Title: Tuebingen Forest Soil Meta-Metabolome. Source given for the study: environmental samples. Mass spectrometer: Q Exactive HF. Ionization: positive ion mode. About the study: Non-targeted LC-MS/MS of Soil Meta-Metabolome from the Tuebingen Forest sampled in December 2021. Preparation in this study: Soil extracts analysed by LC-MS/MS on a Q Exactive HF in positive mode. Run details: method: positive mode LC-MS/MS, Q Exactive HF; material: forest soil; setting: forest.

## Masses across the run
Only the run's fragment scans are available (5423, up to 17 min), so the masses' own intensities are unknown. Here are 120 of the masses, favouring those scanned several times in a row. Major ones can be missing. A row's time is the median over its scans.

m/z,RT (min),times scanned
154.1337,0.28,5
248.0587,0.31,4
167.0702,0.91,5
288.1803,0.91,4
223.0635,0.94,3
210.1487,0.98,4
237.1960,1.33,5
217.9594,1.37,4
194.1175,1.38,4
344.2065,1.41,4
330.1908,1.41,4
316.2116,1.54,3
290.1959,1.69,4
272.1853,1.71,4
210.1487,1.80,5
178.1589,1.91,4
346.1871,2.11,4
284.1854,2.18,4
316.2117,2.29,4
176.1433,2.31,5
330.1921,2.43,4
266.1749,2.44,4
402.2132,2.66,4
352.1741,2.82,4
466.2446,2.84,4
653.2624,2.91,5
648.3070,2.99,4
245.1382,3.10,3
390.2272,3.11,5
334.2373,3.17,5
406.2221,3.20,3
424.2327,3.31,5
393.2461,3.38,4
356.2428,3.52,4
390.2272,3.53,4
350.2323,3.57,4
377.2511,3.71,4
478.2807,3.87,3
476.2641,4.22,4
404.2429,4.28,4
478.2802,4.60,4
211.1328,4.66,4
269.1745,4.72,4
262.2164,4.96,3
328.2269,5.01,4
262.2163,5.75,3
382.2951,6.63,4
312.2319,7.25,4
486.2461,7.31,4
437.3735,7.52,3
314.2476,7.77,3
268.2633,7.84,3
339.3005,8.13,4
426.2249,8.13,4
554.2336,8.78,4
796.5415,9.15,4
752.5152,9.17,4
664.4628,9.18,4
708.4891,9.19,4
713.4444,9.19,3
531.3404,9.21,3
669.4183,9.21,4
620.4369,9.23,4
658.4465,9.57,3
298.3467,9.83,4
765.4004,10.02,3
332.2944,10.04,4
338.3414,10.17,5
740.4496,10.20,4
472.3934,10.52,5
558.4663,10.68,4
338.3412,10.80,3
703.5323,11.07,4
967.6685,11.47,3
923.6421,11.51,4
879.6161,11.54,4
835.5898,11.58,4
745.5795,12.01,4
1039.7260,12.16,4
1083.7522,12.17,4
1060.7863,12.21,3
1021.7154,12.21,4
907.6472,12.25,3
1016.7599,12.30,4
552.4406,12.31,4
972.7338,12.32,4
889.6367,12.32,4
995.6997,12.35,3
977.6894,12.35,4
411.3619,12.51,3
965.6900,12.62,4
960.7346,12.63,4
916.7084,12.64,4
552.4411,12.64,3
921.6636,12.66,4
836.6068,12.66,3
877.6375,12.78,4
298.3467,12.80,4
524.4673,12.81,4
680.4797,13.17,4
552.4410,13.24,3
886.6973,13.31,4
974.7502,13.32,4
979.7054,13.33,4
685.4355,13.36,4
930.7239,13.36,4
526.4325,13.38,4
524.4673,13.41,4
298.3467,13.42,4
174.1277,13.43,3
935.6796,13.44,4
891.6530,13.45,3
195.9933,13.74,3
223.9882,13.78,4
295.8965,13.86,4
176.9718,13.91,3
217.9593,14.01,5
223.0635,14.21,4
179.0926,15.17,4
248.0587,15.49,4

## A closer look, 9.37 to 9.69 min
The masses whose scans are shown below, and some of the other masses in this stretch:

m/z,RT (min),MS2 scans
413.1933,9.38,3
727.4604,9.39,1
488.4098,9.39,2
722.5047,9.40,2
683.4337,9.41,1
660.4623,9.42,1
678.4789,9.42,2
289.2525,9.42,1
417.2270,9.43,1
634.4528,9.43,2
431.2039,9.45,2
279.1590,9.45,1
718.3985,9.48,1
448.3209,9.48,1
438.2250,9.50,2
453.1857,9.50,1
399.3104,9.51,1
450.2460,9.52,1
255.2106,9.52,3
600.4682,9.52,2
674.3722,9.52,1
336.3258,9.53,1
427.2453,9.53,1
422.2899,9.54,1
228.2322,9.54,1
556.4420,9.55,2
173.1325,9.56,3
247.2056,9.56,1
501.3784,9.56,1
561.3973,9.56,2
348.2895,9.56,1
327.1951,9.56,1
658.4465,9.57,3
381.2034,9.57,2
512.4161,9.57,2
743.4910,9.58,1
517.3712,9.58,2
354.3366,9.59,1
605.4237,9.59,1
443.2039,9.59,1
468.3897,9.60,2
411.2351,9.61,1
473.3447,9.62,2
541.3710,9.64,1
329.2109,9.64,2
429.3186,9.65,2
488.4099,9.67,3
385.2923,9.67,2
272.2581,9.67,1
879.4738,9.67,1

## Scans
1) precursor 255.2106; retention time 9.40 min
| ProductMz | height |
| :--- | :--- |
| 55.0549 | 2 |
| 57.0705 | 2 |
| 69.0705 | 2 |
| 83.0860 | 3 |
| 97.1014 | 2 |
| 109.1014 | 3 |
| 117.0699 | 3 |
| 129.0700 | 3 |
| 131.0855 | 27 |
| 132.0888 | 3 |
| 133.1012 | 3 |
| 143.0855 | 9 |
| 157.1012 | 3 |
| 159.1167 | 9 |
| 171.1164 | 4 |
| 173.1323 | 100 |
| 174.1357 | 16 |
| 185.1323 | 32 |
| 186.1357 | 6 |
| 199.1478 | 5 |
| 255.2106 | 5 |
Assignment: The ion is C19H27+. (p = 1.00).
Candidates, with the chance of each: 18-Norabieta-8,11,13-trien-4-ol, CC(C)c1ccc2c(c1)CCC1C(C)(O)CCCC21C as [M+H-H2O]+, p=0.38; C=C1CCCC2(C)c3ccc(C(C)C)cc3CCC12 as [M+H]+, p=0.17; CC1=CCC2(C)c3ccc(C(C)C)cc3CCC2C1 as [M+H]+, p=0.04; something else, p=0.41
Assigned peaks: 143.0855 C11H11+; 185.1323 C14H17+ (loss of C5H10); 199.1478 C15H19+ (loss of C4H8); 255.2106 C19H27+ precursor

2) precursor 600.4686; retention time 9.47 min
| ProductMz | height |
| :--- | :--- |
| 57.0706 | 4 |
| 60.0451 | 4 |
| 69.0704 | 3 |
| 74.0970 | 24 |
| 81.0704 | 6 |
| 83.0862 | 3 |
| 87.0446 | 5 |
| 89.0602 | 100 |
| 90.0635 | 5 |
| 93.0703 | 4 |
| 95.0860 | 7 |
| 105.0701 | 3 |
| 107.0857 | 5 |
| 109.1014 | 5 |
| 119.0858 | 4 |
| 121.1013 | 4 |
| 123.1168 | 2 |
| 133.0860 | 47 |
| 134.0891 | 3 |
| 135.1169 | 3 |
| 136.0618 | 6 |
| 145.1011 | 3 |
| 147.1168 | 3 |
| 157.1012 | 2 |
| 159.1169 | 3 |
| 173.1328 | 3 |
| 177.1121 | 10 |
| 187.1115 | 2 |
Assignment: The ion is C30H66NO10+. (p = 0.99). Class: Organooxygen compounds.
Assigned peaks: 57.0706 C4H9+; 81.0704 C6H9+; 87.0446 C4H7O2+; 89.0602 C4H9O2+; 95.0860 C7H11+; 107.0857 C8H11+; 109.1014 C8H13+; 177.1121 C8H17O4+

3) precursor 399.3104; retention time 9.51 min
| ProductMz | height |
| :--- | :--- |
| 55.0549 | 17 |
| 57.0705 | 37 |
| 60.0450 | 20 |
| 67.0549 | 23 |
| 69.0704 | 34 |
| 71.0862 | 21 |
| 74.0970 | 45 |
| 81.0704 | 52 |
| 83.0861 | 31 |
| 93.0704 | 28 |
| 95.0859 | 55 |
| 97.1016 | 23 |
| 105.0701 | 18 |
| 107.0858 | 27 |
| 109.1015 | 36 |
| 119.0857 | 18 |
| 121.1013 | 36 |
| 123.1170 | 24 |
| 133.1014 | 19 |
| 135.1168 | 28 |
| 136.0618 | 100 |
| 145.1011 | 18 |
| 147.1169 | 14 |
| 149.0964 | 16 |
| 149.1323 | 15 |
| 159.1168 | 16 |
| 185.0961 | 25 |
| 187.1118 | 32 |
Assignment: Ion formula probably C23H43O5+. This ion alone may not settle the call. (p = 0.88).
Assigned peaks: 55.0549 C4H7+; 57.0705 C4H9+; 67.0549 C5H7+; 69.0704 C5H9+; 71.0862 C5H11+; 81.0704 C6H9+; 83.0861 C6H11+; 93.0704 C7H9+; 95.0859 C7H11+; 97.1016 C7H13+; 105.0701 C8H9+; 107.0858 C8H11+; 109.1015 C8H13+; 119.0857 C9H11+; 149.0964 C10H13O+; 149.1323 C11H17+; 185.0961 C13H13O+; 187.1118 C13H15O+

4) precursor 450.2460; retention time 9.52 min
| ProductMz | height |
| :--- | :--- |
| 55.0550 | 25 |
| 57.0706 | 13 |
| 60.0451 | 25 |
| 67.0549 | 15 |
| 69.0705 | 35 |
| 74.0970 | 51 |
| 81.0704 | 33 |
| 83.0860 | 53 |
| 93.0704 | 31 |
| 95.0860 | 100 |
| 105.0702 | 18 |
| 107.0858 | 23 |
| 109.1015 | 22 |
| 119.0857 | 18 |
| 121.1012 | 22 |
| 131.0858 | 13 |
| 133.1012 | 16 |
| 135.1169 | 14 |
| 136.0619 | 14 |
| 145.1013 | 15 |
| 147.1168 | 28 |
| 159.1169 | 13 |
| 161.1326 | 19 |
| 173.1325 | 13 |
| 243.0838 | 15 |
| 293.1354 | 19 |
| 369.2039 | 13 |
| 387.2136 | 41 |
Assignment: Low-mass fragments fit 161.1326 C12H17+, 119.0857 C9H11+, 109.1015 C8H13+, 107.0858 C8H11+, 105.0702 C8H9+, 95.0860 C7H11+, 93.0704 C7H9+, 83.0860 C6H11+, 81.0704 C6H9+. Formula: undetermined. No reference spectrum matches.

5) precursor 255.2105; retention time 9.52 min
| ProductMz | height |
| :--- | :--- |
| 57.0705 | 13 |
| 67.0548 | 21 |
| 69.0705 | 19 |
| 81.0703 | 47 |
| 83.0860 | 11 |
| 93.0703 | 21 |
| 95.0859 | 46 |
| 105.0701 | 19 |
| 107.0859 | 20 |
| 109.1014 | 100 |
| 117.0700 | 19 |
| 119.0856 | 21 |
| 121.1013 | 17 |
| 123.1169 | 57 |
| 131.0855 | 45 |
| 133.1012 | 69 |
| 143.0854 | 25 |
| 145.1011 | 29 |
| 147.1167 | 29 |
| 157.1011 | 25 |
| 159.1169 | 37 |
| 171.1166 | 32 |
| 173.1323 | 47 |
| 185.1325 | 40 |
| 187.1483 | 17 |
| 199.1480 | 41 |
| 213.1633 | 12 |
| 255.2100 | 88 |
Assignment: The ion is C19H27+. (p = 1.00).
Assigned peaks: 57.0705 C4H9+; 67.0548 C5H7+; 69.0705 C5H9+; 81.0703 C6H9+; 83.0860 C6H11+; 93.0703 C7H9+; 95.0859 C7H11+; 105.0701 C8H9+; 107.0859 C8H11+; 109.1014 C8H13+; 117.0700 C9H9+; 119.0856 C9H11+; 143.0854 C11H11+; 185.1325 C14H17+ (loss of C5H10); 187.1483 C14H19+ (loss of C5H8); 199.1480 C15H19+ (loss of C4H8); 213.1633 C16H21+ (loss of C3H6); 255.2100 C19H27+ precursor

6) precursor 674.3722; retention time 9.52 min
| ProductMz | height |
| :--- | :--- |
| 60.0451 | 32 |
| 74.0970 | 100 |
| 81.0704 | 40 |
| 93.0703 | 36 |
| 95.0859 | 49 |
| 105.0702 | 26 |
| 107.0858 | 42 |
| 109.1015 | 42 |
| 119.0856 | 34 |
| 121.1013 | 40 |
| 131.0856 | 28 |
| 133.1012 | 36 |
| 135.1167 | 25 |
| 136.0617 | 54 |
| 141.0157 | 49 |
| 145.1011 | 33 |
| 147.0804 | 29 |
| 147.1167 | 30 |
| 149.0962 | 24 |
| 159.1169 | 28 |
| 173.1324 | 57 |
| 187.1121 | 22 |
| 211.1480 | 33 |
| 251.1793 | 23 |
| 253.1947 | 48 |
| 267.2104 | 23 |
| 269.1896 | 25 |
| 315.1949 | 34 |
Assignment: Low-mass fragments fit 149.0962 C10H13O+, 119.0856 C9H11+, 109.1015 C8H13+, 107.0858 C8H11+, 105.0702 C8H9+, 95.0859 C7H11+, 93.0703 C7H9+, 81.0704 C6H9+, 74.0970 C4H12N+. Formula: undetermined. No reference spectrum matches.

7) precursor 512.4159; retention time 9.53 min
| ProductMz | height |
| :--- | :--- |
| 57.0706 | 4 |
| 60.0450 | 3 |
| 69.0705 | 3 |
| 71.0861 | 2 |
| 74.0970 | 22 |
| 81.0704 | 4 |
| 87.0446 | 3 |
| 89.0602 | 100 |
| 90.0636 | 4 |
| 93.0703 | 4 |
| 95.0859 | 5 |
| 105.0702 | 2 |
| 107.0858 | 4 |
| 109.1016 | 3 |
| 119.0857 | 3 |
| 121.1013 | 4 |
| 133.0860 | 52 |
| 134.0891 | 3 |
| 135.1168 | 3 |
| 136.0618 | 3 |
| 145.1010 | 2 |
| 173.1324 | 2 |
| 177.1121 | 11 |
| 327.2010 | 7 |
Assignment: The ion is C26H58NO8+. A better scan would help confirm this. (p = 0.93).
Assigned peaks: 57.0706 C4H9+; 81.0704 C6H9+; 89.0602 C4H9O2+; 93.0703 C7H9+; 95.0859 C7H11+; 107.0858 C8H11+; 177.1121 C8H17O4+; 327.2010 C14H31O8+

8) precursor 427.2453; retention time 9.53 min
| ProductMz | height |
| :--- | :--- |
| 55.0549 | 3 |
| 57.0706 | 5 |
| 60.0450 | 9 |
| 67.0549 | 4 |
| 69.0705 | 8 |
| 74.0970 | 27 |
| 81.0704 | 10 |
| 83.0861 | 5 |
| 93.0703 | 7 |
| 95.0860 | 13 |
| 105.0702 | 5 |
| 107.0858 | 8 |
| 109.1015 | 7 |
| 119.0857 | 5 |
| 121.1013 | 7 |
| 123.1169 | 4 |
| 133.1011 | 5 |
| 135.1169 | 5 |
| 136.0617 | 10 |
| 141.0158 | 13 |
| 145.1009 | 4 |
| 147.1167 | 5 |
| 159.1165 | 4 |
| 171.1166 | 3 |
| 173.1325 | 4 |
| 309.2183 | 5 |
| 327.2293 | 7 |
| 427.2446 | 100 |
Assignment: Ion C24H36NaO5+, likely [M+Na]+ of C24H36O5; structure open. This ion alone may not settle the call. (p = 0.82).
Assigned peaks: 55.0549 C4H7+; 57.0706 C4H9+; 67.0549 C5H7+; 69.0705 C5H9+; 81.0704 C6H9+; 83.0861 C6H11+; 93.0703 C7H9+; 95.0860 C7H11+; 105.0702 C8H9+; 107.0858 C8H11+; 109.1015 C8H13+; 119.0857 C9H11+; 141.0158 C4H6NaO4+; 327.2293 C20H32NaO2+; 427.2446 C24H36NaO5+ precursor

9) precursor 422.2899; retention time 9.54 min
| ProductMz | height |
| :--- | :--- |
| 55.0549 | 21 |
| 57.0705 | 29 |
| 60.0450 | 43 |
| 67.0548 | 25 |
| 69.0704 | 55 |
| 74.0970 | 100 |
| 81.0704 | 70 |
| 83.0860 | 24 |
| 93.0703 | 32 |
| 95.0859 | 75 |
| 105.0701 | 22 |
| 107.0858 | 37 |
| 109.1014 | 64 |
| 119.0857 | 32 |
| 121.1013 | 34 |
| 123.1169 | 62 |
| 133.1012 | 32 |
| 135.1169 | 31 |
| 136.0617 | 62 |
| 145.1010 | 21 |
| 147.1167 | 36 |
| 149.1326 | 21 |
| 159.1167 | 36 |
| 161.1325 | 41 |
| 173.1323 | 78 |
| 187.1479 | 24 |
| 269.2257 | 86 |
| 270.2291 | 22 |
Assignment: Appears at about the same time as scan 8, and the two masses fit one molecule, C24H36O5, as [M+Na]+ there and [M+NH4]+ here. The ion is then C24H40NO5+.
Assigned peaks: 55.0549 C4H7+; 57.0705 C4H9+; 60.0450 C2H6NO+; 67.0548 C5H7+; 69.0704 C5H9+; 74.0970 C4H12N+; 81.0704 C6H9+; 83.0860 C6H11+; 93.0703 C7H9+; 95.0859 C7H11+; 105.0701 C8H9+; 107.0858 C8H11+; 109.1014 C8H13+; 119.0857 C9H11+; 149.1326 C11H17+; 161.1325 C12H17+; 187.1479 C14H19+; 269.2257 C20H29+

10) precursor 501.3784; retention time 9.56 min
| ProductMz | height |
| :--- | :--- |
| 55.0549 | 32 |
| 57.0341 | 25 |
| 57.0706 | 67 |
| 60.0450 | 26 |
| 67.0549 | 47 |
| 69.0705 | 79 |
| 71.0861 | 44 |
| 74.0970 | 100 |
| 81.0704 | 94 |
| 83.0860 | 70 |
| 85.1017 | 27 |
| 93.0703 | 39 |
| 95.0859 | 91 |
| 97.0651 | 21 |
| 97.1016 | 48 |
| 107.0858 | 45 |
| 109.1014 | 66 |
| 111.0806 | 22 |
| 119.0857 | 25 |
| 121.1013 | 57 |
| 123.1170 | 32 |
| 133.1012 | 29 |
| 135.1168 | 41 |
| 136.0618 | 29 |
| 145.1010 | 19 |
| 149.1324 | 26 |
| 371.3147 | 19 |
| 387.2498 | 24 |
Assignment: Low-mass fragments fit 149.1324 C11H17+, 119.0857 C9H11+, 111.0806 C7H11O+, 109.1014 C8H13+, 107.0858 C8H11+, 97.1016 C7H13+, 97.0651 C6H9O+, 95.0859 C7H11+, 93.0703 C7H9+, 85.1017 C6H13+, 83.0860 C6H11+, 81.0704 C6H9+, 71.0861 C5H11+. Formula: undetermined. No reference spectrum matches.

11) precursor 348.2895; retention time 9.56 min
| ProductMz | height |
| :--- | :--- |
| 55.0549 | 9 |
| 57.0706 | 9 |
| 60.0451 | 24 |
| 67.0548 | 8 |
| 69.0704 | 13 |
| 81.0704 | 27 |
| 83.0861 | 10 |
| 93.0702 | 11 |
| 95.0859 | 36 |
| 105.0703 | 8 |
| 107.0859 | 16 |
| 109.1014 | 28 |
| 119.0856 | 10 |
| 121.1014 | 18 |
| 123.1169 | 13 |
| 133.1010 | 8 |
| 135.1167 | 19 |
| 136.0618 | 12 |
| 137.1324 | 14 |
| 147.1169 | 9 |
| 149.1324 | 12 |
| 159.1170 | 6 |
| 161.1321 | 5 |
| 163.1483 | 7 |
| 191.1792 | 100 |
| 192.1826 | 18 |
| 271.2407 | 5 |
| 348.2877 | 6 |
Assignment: The ion is C22H38NO2+. (p = 0.96).
Assigned peaks: 55.0549 C4H7+; 57.0706 C4H9+; 60.0451 C2H6NO+; 67.0548 C5H7+; 69.0704 C5H9+; 81.0704 C6H9+; 83.0861 C6H11+; 93.0702 C7H9+; 95.0859 C7H11+; 105.0703 C8H9+; 107.0859 C8H11+; 109.1014 C8H13+; 119.0856 C9H11+; 137.1324 C10H17+; 149.1324 C11H17+; 161.1321 C12H17+; 163.1483 C12H19+; 191.1792 C14H23+; 348.2877 C22H38NO2+ precursor

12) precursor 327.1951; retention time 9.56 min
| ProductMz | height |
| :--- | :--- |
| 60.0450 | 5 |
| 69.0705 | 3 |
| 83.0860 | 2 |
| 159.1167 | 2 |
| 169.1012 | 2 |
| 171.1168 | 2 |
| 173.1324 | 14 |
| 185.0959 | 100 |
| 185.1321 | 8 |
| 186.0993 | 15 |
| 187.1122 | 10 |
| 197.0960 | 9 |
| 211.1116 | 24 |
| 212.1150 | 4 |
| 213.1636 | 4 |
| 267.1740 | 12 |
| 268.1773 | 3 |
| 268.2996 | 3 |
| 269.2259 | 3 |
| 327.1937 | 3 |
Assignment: The ion is C21H27O3+. (p = 1.00).
Assigned peaks: 185.0959 C13H13O+; 185.1321 C14H17+; 187.1122 C13H15O+; 197.0960 C14H13O+; 211.1116 C15H15O+; 267.1740 C19H23O+ (loss of C2H4O2); 327.1937 C21H27O3+ precursor

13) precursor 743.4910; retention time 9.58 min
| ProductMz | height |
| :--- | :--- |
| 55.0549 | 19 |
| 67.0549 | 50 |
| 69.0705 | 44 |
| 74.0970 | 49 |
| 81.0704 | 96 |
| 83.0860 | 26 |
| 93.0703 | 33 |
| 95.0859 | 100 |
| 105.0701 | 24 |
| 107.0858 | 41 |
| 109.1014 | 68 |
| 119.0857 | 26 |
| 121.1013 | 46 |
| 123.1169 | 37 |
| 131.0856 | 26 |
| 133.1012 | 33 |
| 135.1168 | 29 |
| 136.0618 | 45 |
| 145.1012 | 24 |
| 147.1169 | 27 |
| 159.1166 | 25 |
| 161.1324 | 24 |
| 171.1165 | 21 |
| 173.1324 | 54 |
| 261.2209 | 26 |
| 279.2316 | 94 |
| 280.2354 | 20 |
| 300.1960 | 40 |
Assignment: Low-mass fragments fit 161.1324 C12H17+, 119.0857 C9H11+, 109.1014 C8H13+, 107.0858 C8H11+, 105.0701 C8H9+, 95.0859 C7H11+, 93.0703 C7H9+, 83.0860 C6H11+, 81.0704 C6H9+, 74.0970 C4H12N+. Formula: undetermined. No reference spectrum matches.

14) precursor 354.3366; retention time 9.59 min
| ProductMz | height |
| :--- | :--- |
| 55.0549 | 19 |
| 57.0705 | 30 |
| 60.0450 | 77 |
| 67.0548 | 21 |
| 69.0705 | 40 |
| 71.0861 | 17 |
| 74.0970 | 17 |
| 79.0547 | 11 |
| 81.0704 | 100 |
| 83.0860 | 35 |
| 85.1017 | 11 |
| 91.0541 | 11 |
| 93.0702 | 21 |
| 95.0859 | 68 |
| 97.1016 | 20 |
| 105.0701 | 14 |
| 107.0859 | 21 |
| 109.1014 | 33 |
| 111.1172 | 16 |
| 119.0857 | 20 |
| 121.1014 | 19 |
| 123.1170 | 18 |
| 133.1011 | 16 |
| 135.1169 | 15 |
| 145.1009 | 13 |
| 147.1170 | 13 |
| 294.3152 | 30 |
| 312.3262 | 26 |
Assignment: Ion C22H44NO2+, likely [M+H]+ of C22H43NO2; structure open. (p = 0.81).
Assigned peaks: 55.0549 C4H7+; 57.0705 C4H9+; 60.0450 C2H6NO+; 67.0548 C5H7+; 69.0705 C5H9+; 71.0861 C5H11+; 74.0970 C4H12N+; 79.0547 C6H7+; 81.0704 C6H9+; 83.0860 C6H11+; 85.1017 C6H13+; 91.0541 C7H7+; 93.0702 C7H9+; 95.0859 C7H11+; 97.1016 C7H13+; 105.0701 C8H9+; 107.0859 C8H11+; 109.1014 C8H13+; 111.1172 C8H15+; 119.0857 C9H11+; 294.3152 C20H40N+ (loss of C2H4O2); 312.3262 C20H42NO+ (loss of C2H2O)

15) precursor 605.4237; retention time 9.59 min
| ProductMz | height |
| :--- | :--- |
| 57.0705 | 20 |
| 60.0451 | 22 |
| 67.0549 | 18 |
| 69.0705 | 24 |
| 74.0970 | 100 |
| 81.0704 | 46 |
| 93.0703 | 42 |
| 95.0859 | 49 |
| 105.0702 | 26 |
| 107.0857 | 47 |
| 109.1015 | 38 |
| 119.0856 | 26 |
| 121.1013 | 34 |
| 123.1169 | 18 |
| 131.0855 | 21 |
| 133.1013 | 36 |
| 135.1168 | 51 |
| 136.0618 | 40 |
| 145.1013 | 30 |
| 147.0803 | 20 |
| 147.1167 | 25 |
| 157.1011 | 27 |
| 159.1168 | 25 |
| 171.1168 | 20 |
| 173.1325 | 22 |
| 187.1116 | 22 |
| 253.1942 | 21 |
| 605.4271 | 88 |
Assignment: The ion is C30H62NaO10+. This ion alone may not settle the call. (p = 0.98).
Assigned peaks: 57.0705 C4H9+; 67.0549 C5H7+; 69.0705 C5H9+; 81.0704 C6H9+; 93.0703 C7H9+; 95.0859 C7H11+; 105.0702 C8H9+; 107.0857 C8H11+; 109.1015 C8H13+; 119.0856 C9H11+; 147.0803 C10H11O+; 187.1116 C13H15O+; 605.4271 C30H62NaO10+ precursor

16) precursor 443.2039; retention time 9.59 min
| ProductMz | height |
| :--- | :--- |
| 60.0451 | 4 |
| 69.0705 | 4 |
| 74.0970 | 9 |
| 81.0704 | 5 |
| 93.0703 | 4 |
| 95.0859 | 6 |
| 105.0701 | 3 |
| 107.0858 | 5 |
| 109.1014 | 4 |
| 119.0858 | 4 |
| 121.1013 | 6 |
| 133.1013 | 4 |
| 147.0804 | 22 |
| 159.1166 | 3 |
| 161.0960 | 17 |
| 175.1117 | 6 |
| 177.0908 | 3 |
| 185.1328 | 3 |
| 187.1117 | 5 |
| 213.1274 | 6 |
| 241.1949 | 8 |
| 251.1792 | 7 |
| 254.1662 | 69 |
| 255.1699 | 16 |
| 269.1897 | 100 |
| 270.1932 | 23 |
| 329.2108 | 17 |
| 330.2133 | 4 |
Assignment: Low-mass fragments fit 161.0960 C11H13O+, 107.0858 C8H11+, 95.0859 C7H11+, 74.0970 C4H12N+. Formula: undetermined. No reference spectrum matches.

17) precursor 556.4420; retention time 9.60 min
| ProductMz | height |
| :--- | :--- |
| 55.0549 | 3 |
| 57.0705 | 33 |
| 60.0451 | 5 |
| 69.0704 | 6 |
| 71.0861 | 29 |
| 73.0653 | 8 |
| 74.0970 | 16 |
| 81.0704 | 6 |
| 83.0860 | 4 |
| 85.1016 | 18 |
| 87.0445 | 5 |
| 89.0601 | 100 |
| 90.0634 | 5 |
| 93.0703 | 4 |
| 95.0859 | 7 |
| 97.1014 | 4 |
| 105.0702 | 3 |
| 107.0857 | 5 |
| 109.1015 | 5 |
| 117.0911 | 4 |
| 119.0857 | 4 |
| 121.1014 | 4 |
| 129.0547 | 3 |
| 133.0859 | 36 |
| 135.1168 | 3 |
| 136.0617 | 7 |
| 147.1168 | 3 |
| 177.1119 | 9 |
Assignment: Likely Octaethylene glycol monododecyl ether, CCCCCCCCCCCCOCCOCCOCCOCCOCCOCCOCCOCCO or a close isomer (C28H58O9, [M+NH4]+). (p = 0.72).
Assigned peaks: 57.0705 C4H9+; 69.0704 C5H9+; 71.0861 C5H11+; 73.0653 C4H9O+; 81.0704 C6H9+; 83.0860 C6H11+; 85.1016 C6H13+; 87.0445 C4H7O2+; 89.0601 C4H9O2+; 93.0703 C7H9+; 95.0859 C7H11+; 107.0857 C8H11+; 109.1015 C8H13+; 177.1119 C8H17O4+

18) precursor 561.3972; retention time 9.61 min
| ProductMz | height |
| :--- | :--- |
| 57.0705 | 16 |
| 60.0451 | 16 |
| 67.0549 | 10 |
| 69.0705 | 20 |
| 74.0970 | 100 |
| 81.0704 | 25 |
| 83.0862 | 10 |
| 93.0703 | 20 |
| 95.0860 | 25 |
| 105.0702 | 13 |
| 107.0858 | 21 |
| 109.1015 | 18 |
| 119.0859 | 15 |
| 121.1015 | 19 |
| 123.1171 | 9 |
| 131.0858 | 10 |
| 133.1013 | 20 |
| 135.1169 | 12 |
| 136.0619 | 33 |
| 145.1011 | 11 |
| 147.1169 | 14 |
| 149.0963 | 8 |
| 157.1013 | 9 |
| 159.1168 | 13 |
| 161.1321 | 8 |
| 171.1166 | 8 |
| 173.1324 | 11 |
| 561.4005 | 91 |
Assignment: Appears at about the same time as scan 17, and the two masses fit one molecule, C28H58O9, as [M+NH4]+ there and [M+Na]+ here. So this ion is probably C28H58NaO9+.
Assigned peaks: 57.0705 C4H9+; 67.0549 C5H7+; 69.0705 C5H9+; 81.0704 C6H9+; 83.0862 C6H11+; 93.0703 C7H9+; 95.0860 C7H11+; 105.0702 C8H9+; 107.0858 C8H11+; 109.1015 C8H13+; 119.0859 C9H11+; 149.0963 C10H13O+; 161.1321 C12H17+; 561.4005 C28H58NaO9+ precursor

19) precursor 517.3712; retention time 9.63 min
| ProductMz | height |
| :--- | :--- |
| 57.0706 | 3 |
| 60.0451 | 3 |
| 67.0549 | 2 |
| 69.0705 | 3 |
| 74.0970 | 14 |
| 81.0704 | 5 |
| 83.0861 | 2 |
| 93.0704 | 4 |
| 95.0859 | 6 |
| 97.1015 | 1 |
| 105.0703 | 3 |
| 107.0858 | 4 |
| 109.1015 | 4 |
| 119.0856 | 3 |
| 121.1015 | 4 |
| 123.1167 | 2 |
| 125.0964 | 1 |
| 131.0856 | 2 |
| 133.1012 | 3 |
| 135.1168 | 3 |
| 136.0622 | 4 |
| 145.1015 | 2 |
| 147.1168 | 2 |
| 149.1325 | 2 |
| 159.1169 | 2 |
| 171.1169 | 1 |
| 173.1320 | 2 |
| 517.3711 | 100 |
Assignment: Ion C26H54NaO8+, likely [M+Na]+ of C26H54O8; structure open. This ion alone may not settle the call. (p = 0.82).
Assigned peaks: 57.0706 C4H9+; 67.0549 C5H7+; 69.0705 C5H9+; 81.0704 C6H9+; 83.0861 C6H11+; 93.0704 C7H9+; 95.0859 C7H11+; 97.1015 C7H13+; 105.0703 C8H9+; 107.0858 C8H11+; 109.1015 C8H13+; 119.0856 C9H11+; 125.0964 C8H13O+; 149.1325 C11H17+; 517.3711 C26H54NaO8+ precursor

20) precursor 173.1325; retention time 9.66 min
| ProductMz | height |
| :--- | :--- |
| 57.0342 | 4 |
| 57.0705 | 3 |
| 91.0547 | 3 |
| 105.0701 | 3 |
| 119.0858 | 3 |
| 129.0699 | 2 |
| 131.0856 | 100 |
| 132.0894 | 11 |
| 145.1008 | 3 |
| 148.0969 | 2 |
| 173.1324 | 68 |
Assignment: The ion is C13H17+. (p = 0.97)

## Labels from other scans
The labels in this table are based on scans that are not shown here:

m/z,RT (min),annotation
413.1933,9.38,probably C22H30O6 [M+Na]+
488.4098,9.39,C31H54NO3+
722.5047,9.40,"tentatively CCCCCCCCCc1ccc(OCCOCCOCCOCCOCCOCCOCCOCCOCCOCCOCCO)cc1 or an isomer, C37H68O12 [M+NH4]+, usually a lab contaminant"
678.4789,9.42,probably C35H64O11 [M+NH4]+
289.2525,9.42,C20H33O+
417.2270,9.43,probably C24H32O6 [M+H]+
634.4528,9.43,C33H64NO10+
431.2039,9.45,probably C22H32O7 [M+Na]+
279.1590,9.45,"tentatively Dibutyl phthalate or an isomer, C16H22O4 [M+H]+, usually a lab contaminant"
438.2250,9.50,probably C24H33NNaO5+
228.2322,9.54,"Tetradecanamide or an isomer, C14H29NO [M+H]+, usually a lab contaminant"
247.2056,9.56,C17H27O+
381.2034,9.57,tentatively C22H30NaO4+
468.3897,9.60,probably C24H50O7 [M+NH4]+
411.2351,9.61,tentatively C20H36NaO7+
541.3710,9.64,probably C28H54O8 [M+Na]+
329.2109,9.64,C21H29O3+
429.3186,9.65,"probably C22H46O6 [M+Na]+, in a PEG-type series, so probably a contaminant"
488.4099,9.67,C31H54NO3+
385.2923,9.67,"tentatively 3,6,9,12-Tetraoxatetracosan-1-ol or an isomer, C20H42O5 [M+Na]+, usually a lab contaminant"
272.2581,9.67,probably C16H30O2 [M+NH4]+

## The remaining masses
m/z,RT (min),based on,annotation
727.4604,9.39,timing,"probably [M+Na]+ of the molecule that gives 722.5047 (C37H68O12), usually a lab contaminant"
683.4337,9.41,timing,probably [M+Na]+ of the molecule that gives 678.4789 (C35H64O11)
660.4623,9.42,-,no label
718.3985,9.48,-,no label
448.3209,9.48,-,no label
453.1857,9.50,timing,probably [M+2Na-H]+ of the molecule that gives 431.2039 (C22H32O7)
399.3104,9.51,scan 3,tentatively C23H43O5+
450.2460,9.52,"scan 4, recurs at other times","no label (perhaps background, or a peak's tail)"
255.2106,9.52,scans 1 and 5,C19H27+
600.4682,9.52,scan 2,C30H66NO10+
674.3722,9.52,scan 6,no label
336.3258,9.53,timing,probably [M+H-H2O]+ of the molecule that gives 354.3366 (C22H43NO2)
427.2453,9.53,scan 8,probably C24H36O5 [M+Na]+
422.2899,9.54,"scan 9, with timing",probably [M+NH4]+ of the molecule that gives 427.2453 (C24H36O5)
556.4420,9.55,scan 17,"likely Octaethylene glycol monododecyl ether or an isomer, C28H58O9 [M+NH4]+, usually a lab contaminant"
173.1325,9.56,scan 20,C13H17+
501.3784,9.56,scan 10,no label
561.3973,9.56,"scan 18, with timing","probably [M+Na]+ of the molecule that gives 556.4420 (likely Octaethylene glycol monododecyl ether or an isomer), usually a lab contaminant"
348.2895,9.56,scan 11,C22H38NO2+
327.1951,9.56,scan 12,C21H27O3+
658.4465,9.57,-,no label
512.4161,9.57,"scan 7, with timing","probably [M+NH4]+ of the molecule that gives 517.3712 (C26H54O8), in a PEG-type series, so probably a contaminant"
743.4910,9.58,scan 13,no label
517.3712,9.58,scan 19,"probably C26H54O8 [M+Na]+, in a PEG-type series, so probably a contaminant"
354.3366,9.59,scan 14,probably C22H43NO2 [M+H]+
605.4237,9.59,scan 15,probably C30H62NaO10+
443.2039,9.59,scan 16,no label
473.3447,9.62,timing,probably [M+Na]+ of the molecule that gives 468.3897 (C24H50O7)
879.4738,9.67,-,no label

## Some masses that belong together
- At 9.40 min, 2 masses probably come from one molecule, tentatively CCCCCCCCCc1ccc(OCCOCCOCCOCCOCCOCCOCCOCCOCCOCCOCCO)cc1 or an isomer (C37H68O12), usually a lab contaminant: 722.5047 [M+NH4]+ and 727.4604 [M+Na]+.
- At 9.42 min, 2 masses probably come from one molecule, C35H64O11: 678.4789 [M+NH4]+ and 683.4337 [M+Na]+.
- At 9.45 min, 2 masses probably come from one molecule, C22H32O7: 431.2039 [M+Na]+ and 453.1857 [M+2Na-H]+.
- At 9.53 min, 2 masses probably come from one molecule, C24H36O5: 427.2453 [M+Na]+ and 422.2899 [M+NH4]+.
- At 9.55 min, 2 masses probably come from one molecule, likely Octaethylene glycol monododecyl ether or an isomer (C28H58O9), usually a lab contaminant: 556.4420 [M+NH4]+ and 561.3973 [M+Na]+.
- At 9.58 min, 2 masses probably come from one molecule, C26H54O8, in a PEG-type series, so probably a contaminant: 517.3712 [M+Na]+ and 512.4161 [M+NH4]+.
- At 9.59 min, 2 masses probably come from one molecule, C22H43NO2: 354.3366 [M+H]+ and 336.3258 [M+H-H2O]+.
- At 9.60 min, 2 masses probably come from one molecule, C24H50O7: 468.3897 [M+NH4]+ and 473.3447 [M+Na]+.